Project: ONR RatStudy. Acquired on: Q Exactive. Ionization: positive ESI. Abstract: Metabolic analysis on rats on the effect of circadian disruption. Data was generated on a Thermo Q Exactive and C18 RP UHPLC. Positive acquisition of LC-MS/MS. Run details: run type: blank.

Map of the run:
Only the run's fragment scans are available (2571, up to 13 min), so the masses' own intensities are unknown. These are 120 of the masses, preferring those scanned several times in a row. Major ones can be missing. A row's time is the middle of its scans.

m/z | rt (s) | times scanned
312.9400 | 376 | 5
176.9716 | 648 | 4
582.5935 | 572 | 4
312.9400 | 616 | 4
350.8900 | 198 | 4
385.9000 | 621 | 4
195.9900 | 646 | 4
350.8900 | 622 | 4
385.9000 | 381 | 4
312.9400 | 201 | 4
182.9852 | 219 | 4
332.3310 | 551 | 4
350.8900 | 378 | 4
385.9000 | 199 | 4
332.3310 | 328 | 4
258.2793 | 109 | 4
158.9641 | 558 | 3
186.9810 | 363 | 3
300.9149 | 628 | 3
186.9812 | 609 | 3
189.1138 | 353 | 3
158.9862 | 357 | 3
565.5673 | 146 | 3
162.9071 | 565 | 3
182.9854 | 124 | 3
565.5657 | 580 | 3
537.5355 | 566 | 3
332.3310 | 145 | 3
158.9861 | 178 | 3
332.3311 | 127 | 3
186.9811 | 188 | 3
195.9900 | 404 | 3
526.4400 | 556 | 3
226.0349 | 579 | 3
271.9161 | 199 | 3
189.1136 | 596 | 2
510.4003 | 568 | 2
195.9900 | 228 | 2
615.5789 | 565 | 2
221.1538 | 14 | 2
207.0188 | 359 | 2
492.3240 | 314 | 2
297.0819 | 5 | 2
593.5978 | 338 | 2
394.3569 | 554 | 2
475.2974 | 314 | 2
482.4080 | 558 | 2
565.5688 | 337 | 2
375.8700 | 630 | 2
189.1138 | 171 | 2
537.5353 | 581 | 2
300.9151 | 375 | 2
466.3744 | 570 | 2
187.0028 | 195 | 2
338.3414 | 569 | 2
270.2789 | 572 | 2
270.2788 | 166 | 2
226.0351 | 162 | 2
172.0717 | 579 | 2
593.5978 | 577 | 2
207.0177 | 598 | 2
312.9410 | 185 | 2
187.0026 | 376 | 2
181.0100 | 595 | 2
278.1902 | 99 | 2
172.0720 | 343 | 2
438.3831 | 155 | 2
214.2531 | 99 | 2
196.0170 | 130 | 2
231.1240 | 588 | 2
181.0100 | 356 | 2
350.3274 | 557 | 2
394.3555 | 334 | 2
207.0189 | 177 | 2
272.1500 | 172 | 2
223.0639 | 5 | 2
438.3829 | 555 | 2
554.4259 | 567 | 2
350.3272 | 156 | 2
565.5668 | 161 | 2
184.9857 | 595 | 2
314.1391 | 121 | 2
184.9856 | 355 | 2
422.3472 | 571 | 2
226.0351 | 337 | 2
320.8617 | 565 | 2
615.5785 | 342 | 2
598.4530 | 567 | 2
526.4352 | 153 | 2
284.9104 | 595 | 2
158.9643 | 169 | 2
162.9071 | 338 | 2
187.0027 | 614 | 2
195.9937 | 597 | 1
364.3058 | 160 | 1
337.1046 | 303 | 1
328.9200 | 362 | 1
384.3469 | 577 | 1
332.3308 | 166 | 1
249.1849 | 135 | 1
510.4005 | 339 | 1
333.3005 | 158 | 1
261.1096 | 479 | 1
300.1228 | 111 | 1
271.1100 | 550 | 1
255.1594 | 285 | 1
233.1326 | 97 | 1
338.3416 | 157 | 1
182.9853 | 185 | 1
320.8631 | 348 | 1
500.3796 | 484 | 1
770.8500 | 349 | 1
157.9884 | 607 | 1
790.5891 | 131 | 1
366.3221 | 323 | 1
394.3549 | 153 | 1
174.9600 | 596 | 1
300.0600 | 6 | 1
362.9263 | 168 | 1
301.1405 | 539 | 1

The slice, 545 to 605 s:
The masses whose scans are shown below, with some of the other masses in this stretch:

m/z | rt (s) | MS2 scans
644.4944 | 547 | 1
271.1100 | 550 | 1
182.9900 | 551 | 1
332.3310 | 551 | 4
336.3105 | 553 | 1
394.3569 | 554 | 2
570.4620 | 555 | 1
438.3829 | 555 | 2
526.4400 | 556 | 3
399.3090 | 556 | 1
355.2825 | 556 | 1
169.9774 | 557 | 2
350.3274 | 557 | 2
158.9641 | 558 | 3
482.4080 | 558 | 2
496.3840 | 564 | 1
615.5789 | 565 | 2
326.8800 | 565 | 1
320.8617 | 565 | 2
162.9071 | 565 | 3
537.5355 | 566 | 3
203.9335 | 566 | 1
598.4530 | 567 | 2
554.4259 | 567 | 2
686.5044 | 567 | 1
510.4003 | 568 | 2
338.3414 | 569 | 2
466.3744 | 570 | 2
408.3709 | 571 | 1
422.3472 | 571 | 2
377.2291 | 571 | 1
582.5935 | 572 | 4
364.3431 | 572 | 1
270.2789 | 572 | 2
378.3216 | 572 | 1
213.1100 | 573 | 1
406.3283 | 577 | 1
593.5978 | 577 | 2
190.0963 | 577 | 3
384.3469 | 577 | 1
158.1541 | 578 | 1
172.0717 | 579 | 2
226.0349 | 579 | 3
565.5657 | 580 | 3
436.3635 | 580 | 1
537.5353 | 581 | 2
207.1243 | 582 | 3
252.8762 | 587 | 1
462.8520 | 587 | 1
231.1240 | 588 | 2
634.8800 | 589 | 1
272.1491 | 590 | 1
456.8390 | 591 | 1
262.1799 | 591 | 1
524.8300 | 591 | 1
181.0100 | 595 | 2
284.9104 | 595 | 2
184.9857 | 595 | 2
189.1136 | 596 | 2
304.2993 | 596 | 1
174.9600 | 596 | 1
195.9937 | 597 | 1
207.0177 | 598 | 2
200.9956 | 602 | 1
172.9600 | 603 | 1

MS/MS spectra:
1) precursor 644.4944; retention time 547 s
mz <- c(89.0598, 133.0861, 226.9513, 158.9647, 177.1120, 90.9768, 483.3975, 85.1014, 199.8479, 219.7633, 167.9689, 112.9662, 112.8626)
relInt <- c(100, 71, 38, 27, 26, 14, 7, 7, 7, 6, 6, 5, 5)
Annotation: [M+NH4]+ of C32H66O11; a weak lead is CCCCCCCCCCCCOCCOCCOCCOCCOCCOCCOCCOCCOCCOCCO or something close to it. (p = 0.52). Likely class: Organooxygen compounds.
Possible structures for C32H66O11 [M+NH4]+ (probability):
- CCCCCCCCCCCCOCCOCCOCCOCCOCCOCCOCCOCCOCCOCCO 0.38
- other 0.62
Peak assignments:
- 85.1014: C6H13+
- 89.0598: C4H9O2+
- 133.0861: C6H13O3+
- 177.1120: C8H17O4+

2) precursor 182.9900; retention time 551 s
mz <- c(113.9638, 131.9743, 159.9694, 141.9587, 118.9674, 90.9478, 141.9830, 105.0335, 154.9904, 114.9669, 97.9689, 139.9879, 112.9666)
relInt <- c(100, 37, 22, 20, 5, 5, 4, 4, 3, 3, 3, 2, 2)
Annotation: Reads as inorganic or metal-containing ion. (p = 0.80)

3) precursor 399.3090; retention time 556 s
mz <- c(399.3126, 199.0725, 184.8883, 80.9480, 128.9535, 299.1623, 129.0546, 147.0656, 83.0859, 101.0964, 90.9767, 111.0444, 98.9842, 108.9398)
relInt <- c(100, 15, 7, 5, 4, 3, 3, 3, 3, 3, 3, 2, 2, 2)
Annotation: No confident formula. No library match.

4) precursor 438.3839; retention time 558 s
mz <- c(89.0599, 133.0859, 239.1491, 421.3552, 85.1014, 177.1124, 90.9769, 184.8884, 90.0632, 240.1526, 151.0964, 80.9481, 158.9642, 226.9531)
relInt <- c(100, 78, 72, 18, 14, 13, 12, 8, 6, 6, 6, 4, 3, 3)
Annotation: No confident formula. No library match.

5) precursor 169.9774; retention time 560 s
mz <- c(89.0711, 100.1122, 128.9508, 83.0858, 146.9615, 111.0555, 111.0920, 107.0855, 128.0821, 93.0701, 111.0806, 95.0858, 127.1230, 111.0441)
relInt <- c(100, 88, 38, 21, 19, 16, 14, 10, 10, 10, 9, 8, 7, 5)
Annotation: No confident formula. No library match.

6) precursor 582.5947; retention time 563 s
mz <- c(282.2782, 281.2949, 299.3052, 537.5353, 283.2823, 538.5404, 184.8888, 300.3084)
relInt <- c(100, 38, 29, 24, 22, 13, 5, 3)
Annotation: [M+NH4]+ of C36H72N2O2; probably N-[2-(hexadecanoylamino)ethyl]octadecanamide, CCCCCCCCCCCCCCCCCC(=O)NCCNC(=O)CCCCCCCCCCCCCCC or a near isomer. (p = 0.71).
Peak assignments:
- 281.2949: C18H37N2+
- 282.2782: C18H36NO+
- 299.3052: C18H39N2O+
- 537.5353: C34H69N2O2+ (C2H7N lost)

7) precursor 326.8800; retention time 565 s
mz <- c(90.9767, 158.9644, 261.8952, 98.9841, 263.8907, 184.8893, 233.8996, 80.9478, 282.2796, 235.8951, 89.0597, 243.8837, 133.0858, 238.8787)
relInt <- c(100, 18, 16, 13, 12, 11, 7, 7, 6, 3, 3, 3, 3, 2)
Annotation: Reads as inorganic or metal-containing ion. (p = 0.80)

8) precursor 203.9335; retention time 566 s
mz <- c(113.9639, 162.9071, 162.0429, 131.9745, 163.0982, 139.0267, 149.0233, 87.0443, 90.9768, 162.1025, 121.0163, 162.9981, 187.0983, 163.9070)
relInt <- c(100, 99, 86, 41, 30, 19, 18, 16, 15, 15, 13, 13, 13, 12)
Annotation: No confident formula. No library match.

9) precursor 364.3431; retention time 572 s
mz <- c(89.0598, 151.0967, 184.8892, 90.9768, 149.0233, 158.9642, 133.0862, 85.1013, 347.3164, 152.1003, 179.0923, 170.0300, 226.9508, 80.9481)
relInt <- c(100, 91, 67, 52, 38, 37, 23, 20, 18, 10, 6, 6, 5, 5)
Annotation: Ion formula probably C20H46NO4+. (p = 0.61).
Possible structures for C20H42O4 [M+NH4]+ (probability):
- 2-[2-(2-tetradecoxyethoxy)ethoxy]ethanol, CCCCCCCCCCCCCCOCCOCCOCCO 0.38
- other 0.62
Peak assignments:
- 85.1013: C6H13+
- 151.0967: C6H15O4+
- 347.3164: C20H43O4+ (NH3 lost)

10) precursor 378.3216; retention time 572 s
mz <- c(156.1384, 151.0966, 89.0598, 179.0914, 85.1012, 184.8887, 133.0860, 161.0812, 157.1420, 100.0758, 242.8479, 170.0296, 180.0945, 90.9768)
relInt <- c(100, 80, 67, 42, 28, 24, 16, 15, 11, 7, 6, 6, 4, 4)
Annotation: Ion formula probably C20H44NO5+. (p = 0.64).
Peak assignments:
- 85.1012: C6H13+
- 151.0966: C6H15O4+
- 156.1384: C9H18NO+
- 161.0812: C7H13O4+
- 179.0914: C7H15O5+ (C13H29N lost)

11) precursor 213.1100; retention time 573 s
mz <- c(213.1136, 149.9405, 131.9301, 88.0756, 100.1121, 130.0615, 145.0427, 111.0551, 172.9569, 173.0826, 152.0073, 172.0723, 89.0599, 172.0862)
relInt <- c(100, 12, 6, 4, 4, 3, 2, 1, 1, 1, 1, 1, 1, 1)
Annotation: Reads as inorganic or metal-containing ion. (p = 0.80)

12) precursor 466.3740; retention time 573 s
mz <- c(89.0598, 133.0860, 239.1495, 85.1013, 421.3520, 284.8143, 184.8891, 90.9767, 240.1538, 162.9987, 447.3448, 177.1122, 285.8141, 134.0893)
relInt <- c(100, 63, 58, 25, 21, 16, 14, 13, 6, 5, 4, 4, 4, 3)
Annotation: Ion C24H52NO7+, likely [M+NH4]+ of C24H48O7; structure open. (p = 0.94). Likely class: Carboxylic acids and derivatives.
Peak assignments:
- 85.1013: C6H13+
- 239.1495: C10H23O6+
- 421.3520: C23H49O6+ (CH3NO lost)

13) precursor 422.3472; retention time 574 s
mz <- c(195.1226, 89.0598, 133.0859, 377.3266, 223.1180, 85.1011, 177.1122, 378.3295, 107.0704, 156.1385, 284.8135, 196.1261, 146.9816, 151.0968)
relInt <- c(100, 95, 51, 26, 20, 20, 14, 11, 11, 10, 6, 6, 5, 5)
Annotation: Ion C22H48NO6+, likely [M+NH4]+ of C22H44O6; structure open. (p = 0.93). Likely class: Carboxylic acids and derivatives.
Possible structures for C22H44O6 [M+NH4]+ (probability):
- CCCCCCCCCCCCCOCCOCCOCCOCCOC=O (in silico) 0.12
- other 0.88
Peak assignments:
- 85.1011: C6H13+
- 107.0704: C4H11O3+
- 151.0968: C6H15O4+
- 156.1385: C9H18NO+
- 195.1226: C8H19O5+
- 223.1180: C9H19O6+ (C13H29N lost)
- 377.3266: C21H45O5+ (CH3NO lost)

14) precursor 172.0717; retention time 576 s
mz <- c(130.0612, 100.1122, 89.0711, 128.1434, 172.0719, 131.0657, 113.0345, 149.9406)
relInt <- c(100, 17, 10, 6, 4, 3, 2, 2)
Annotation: Ion C6H10N3O3+, likely [M+H]+ of C6H9N3O3; structure open. (p = 0.92).
Peak assignments:
- 89.0711: C3H9N2O+ (C3HNO2 lost)
- 130.0612: C4H8N3O2+ (C2H2O lost)
- 172.0719: precursor

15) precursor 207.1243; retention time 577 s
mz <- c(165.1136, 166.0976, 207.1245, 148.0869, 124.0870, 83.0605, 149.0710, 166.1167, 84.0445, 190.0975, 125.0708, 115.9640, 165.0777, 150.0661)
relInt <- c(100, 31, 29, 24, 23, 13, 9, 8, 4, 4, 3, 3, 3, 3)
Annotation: Composition C10H15N4O+; not identified further. (p = 1.00).
Peak assignments:
- 83.0605: C4H7N2+ (C6H8N2O lost)
- 124.0870: C6H10N3+ (C4H5NO lost)
- 148.0869: C8H10N3+ (C2H5NO lost)
- 149.0710: C8H9N2O+ (C2H6N2 lost)
- 165.1136: C8H13N4+ (C2H2O lost)
- 166.0976: C8H12N3O+ (C2H3N lost)
- 207.1245: precursor

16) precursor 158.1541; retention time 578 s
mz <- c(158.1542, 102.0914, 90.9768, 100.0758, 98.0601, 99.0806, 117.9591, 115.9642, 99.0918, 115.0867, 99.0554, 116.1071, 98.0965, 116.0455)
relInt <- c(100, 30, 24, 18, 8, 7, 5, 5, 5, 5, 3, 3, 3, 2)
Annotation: Ion C9H20NO+, likely [M+H]+ of C9H19NO; structure open.

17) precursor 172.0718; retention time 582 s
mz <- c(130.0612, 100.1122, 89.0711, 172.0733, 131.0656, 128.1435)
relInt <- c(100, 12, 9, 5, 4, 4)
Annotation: Ion C6H10N3O3+, likely [M+H]+ of C6H9N3O3; structure open. (p = 0.92).
Peak assignments:
- 89.0711: C3H9N2O+ (C3HNO2 lost)
- 130.0612: C4H8N3O2+ (C2H2O lost)
- 172.0733: precursor

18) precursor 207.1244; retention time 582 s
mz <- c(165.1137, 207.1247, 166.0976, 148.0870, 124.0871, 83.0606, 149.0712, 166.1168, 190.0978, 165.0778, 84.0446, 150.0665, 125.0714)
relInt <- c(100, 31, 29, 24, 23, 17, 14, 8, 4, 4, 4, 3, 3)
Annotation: Ion C10H15N4O+, likely [M+H]+ of C10H14N4O; structure open. (p = 0.79).
Peak assignments:
- 83.0606: C4H7N2+ (C6H8N2O lost)
- 124.0871: C6H10N3+ (C4H5NO lost)
- 148.0870: C8H10N3+ (C2H5NO lost)
- 149.0712: C8H9N2O+ (C2H6N2 lost)
- 165.1137: C8H13N4+ (C2H2O lost)
- 166.0976: C8H12N3O+ (C2H3N lost)
- 190.0978: C10H12N3O+ (NH3 lost)
- 207.1247: precursor

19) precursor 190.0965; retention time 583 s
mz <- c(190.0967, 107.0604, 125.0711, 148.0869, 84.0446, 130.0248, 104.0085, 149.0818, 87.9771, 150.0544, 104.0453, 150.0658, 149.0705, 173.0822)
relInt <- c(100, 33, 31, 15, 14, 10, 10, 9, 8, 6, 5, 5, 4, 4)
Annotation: Composition C10H12N3O+; not identified further. May be an in-source fragment. (p = 0.98).
Peak assignments:
- 84.0446: C4H6NO+ (C6H6N2 lost)
- 107.0604: C6H7N2+ (C4H5NO lost)
- 125.0711: C6H9N2O+ (C4H3N lost)
- 148.0869: C8H10N3+ (C2H2O lost)
- 149.0705: C8H9N2O+ (C2H3N lost)
- 150.0658: C7H8N3O+ (C3H4 lost)
- 190.0967: precursor

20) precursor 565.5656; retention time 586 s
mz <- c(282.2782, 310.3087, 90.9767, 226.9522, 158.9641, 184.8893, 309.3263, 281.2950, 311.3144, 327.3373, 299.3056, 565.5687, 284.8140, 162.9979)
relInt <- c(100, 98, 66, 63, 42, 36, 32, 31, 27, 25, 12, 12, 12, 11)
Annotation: [M+H]+ of C36H72N2O2; a weak lead is N-[2-(hexadecanoylamino)ethyl]octadecanamide, CCCCCCCCCCCCCCCCCC(=O)NCCNC(=O)CCCCCCCCCCCCCCC or something close to it.

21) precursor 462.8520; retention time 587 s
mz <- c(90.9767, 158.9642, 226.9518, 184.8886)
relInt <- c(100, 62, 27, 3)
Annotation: Reads as salt cluster ion (C4H8O10Cl2Na6K+). (p = 0.87)

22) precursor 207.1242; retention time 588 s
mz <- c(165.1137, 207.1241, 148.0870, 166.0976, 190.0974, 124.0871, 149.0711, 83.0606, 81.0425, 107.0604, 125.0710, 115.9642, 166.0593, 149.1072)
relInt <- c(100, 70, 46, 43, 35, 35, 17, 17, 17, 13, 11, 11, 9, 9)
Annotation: Composition C10H15N4O+; not identified further. (p = 1.00).
Peak assignments:
- 83.0606: C4H7N2+ (C6H8N2O lost)
- 107.0604: C6H7N2+ (C4H8N2O lost)
- 124.0871: C6H10N3+ (C4H5NO lost)
- 125.0710: C6H9N2O+ (C4H6N2 lost)
- 148.0870: C8H10N3+ (C2H5NO lost)
- 149.0711: C8H9N2O+ (C2H6N2 lost)
- 149.1072: C9H13N2+ (CH2N2O lost)
- 165.1137: C8H13N4+ (C2H2O lost)
- 166.0976: C8H12N3O+ (C2H3N lost)
- 190.0974: C10H12N3O+ (NH3 lost)
- 207.1241: precursor

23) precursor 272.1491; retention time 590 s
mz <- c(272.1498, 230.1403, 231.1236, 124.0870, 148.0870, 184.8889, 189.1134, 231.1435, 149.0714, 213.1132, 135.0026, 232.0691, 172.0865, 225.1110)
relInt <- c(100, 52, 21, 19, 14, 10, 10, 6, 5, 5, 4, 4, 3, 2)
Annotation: Ion formula probably C14H18N5O+. Another ion of the same compound would help confirm this. (p = 0.87).
Peak assignments:
- 124.0870: C6H10N3+ (C8H8N2O lost)
- 148.0870: C8H10N3+ (C6H8N2O lost)
- 149.0714: C8H9N2O+ (C6H9N3 lost)
- 172.0865: C10H10N3+ (C4H8N2O lost)
- 189.1134: C10H13N4+ (C4H5NO lost)
- 213.1132: C12H13N4+ (C2H5NO lost)
- 230.1403: C12H16N5+ (C2H2O lost)
- 231.1236: C12H15N4O+ (C2H3N lost)
- 272.1498: precursor

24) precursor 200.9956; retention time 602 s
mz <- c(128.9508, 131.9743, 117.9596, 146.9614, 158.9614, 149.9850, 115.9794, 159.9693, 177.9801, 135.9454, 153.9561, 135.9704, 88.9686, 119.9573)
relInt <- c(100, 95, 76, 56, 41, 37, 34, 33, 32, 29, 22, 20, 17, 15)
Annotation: Reads as inorganic or metal-containing ion. (p = 0.80)

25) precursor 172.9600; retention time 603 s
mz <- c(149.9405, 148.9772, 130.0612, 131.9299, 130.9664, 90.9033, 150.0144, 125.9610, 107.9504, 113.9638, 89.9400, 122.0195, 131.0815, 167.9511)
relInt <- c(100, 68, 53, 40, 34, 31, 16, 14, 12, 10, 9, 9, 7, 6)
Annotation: Reads as inorganic or metal-containing ion. (p = 0.80)

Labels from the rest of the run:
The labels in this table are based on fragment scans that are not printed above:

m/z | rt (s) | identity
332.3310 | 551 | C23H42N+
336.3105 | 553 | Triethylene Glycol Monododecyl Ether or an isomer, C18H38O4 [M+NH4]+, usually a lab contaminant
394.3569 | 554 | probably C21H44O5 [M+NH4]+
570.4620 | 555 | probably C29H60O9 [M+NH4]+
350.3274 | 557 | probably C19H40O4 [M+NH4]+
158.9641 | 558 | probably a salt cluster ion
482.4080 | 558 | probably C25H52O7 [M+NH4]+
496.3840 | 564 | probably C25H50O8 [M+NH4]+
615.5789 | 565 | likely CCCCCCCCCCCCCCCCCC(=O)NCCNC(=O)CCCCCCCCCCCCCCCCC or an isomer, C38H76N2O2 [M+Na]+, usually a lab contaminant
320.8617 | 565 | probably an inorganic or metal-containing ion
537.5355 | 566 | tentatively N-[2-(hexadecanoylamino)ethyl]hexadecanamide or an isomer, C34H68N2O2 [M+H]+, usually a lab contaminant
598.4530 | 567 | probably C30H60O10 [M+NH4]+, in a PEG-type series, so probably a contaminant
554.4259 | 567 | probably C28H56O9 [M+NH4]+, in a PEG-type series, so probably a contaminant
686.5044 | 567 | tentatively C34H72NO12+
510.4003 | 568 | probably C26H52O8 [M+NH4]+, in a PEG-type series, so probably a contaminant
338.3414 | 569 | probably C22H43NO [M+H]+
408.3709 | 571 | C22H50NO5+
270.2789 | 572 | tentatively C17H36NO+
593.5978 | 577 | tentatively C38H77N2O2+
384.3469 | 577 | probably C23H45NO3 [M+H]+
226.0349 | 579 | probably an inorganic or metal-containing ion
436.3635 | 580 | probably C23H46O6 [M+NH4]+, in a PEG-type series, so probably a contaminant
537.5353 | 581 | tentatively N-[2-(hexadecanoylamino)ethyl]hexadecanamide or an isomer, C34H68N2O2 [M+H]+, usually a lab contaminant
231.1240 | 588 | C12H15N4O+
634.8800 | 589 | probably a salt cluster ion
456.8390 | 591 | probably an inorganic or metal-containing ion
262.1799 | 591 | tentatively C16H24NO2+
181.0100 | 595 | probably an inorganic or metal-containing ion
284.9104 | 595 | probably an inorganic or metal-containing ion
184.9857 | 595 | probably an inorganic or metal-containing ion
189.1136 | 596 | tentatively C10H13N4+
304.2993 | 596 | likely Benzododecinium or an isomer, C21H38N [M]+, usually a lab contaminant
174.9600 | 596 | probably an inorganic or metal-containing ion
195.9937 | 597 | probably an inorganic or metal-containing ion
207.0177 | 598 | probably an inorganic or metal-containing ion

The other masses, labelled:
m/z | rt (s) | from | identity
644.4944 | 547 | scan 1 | tentatively CCCCCCCCCCCCOCCOCCOCCOCCOCCOCCOCCOCCOCCOCCO or an isomer, C32H66O11 [M+NH4]+, usually a lab contaminant
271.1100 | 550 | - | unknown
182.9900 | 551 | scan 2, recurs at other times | probably an inorganic or metal-containing ion (perhaps background, or a peak's tail)
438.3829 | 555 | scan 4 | unknown
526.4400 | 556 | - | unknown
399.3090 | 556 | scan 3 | unknown
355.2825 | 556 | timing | probably [M+Na]+ of the molecule that gives 350.3274 (C19H40O4)
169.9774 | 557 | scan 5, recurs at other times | unknown (perhaps background, or a peak's tail)
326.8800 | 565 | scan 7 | probably an inorganic or metal-containing ion
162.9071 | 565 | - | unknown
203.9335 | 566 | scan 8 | unknown
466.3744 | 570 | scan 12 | probably C24H48O7 [M+NH4]+, in a PEG-type series, so probably a contaminant
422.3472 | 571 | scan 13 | probably C22H44O6 [M+NH4]+, in a PEG-type series, so probably a contaminant
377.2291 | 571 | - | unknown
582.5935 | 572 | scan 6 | likely N-[2-(hexadecanoylamino)ethyl]octadecanamide or an isomer, C36H72N2O2 [M+NH4]+, usually a lab contaminant
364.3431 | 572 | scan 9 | tentatively C20H46NO4+
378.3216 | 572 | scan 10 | tentatively C20H44NO5+, in a PEG-type series, so probably a contaminant
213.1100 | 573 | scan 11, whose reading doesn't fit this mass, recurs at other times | unknown (perhaps background, or a peak's tail)
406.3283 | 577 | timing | probably [M+Na]+ of the molecule that gives 384.3469 (C23H45NO3)
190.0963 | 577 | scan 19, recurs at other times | probably C10H12N3O+ (perhaps background, or a peak's tail)
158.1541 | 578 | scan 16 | probably C9H19NO [M+H]+
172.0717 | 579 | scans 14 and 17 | probably C6H9N3O3 [M+H]+
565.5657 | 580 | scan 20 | tentatively N-[2-(hexadecanoylamino)ethyl]octadecanamide or an isomer, C36H72N2O2 [M+H]+, usually a lab contaminant
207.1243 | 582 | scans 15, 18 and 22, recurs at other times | probably C10H14N4O [M+H]+ (perhaps background, or a peak's tail)
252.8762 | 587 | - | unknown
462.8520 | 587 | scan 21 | probably a salt cluster ion
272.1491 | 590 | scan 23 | tentatively C14H18N5O+
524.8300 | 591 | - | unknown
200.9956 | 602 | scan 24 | probably an inorganic or metal-containing ion
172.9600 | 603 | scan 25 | probably an inorganic or metal-containing ion

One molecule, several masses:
- At 557 s, 2 masses probably come from one molecule, C19H40O4: 350.3274 [M+NH4]+ and 355.2825 [M+Na]+.
- At 577 s, 2 masses probably come from one molecule, C23H45NO3: 384.3469 [M+H]+ and 406.3283 [M+Na]+.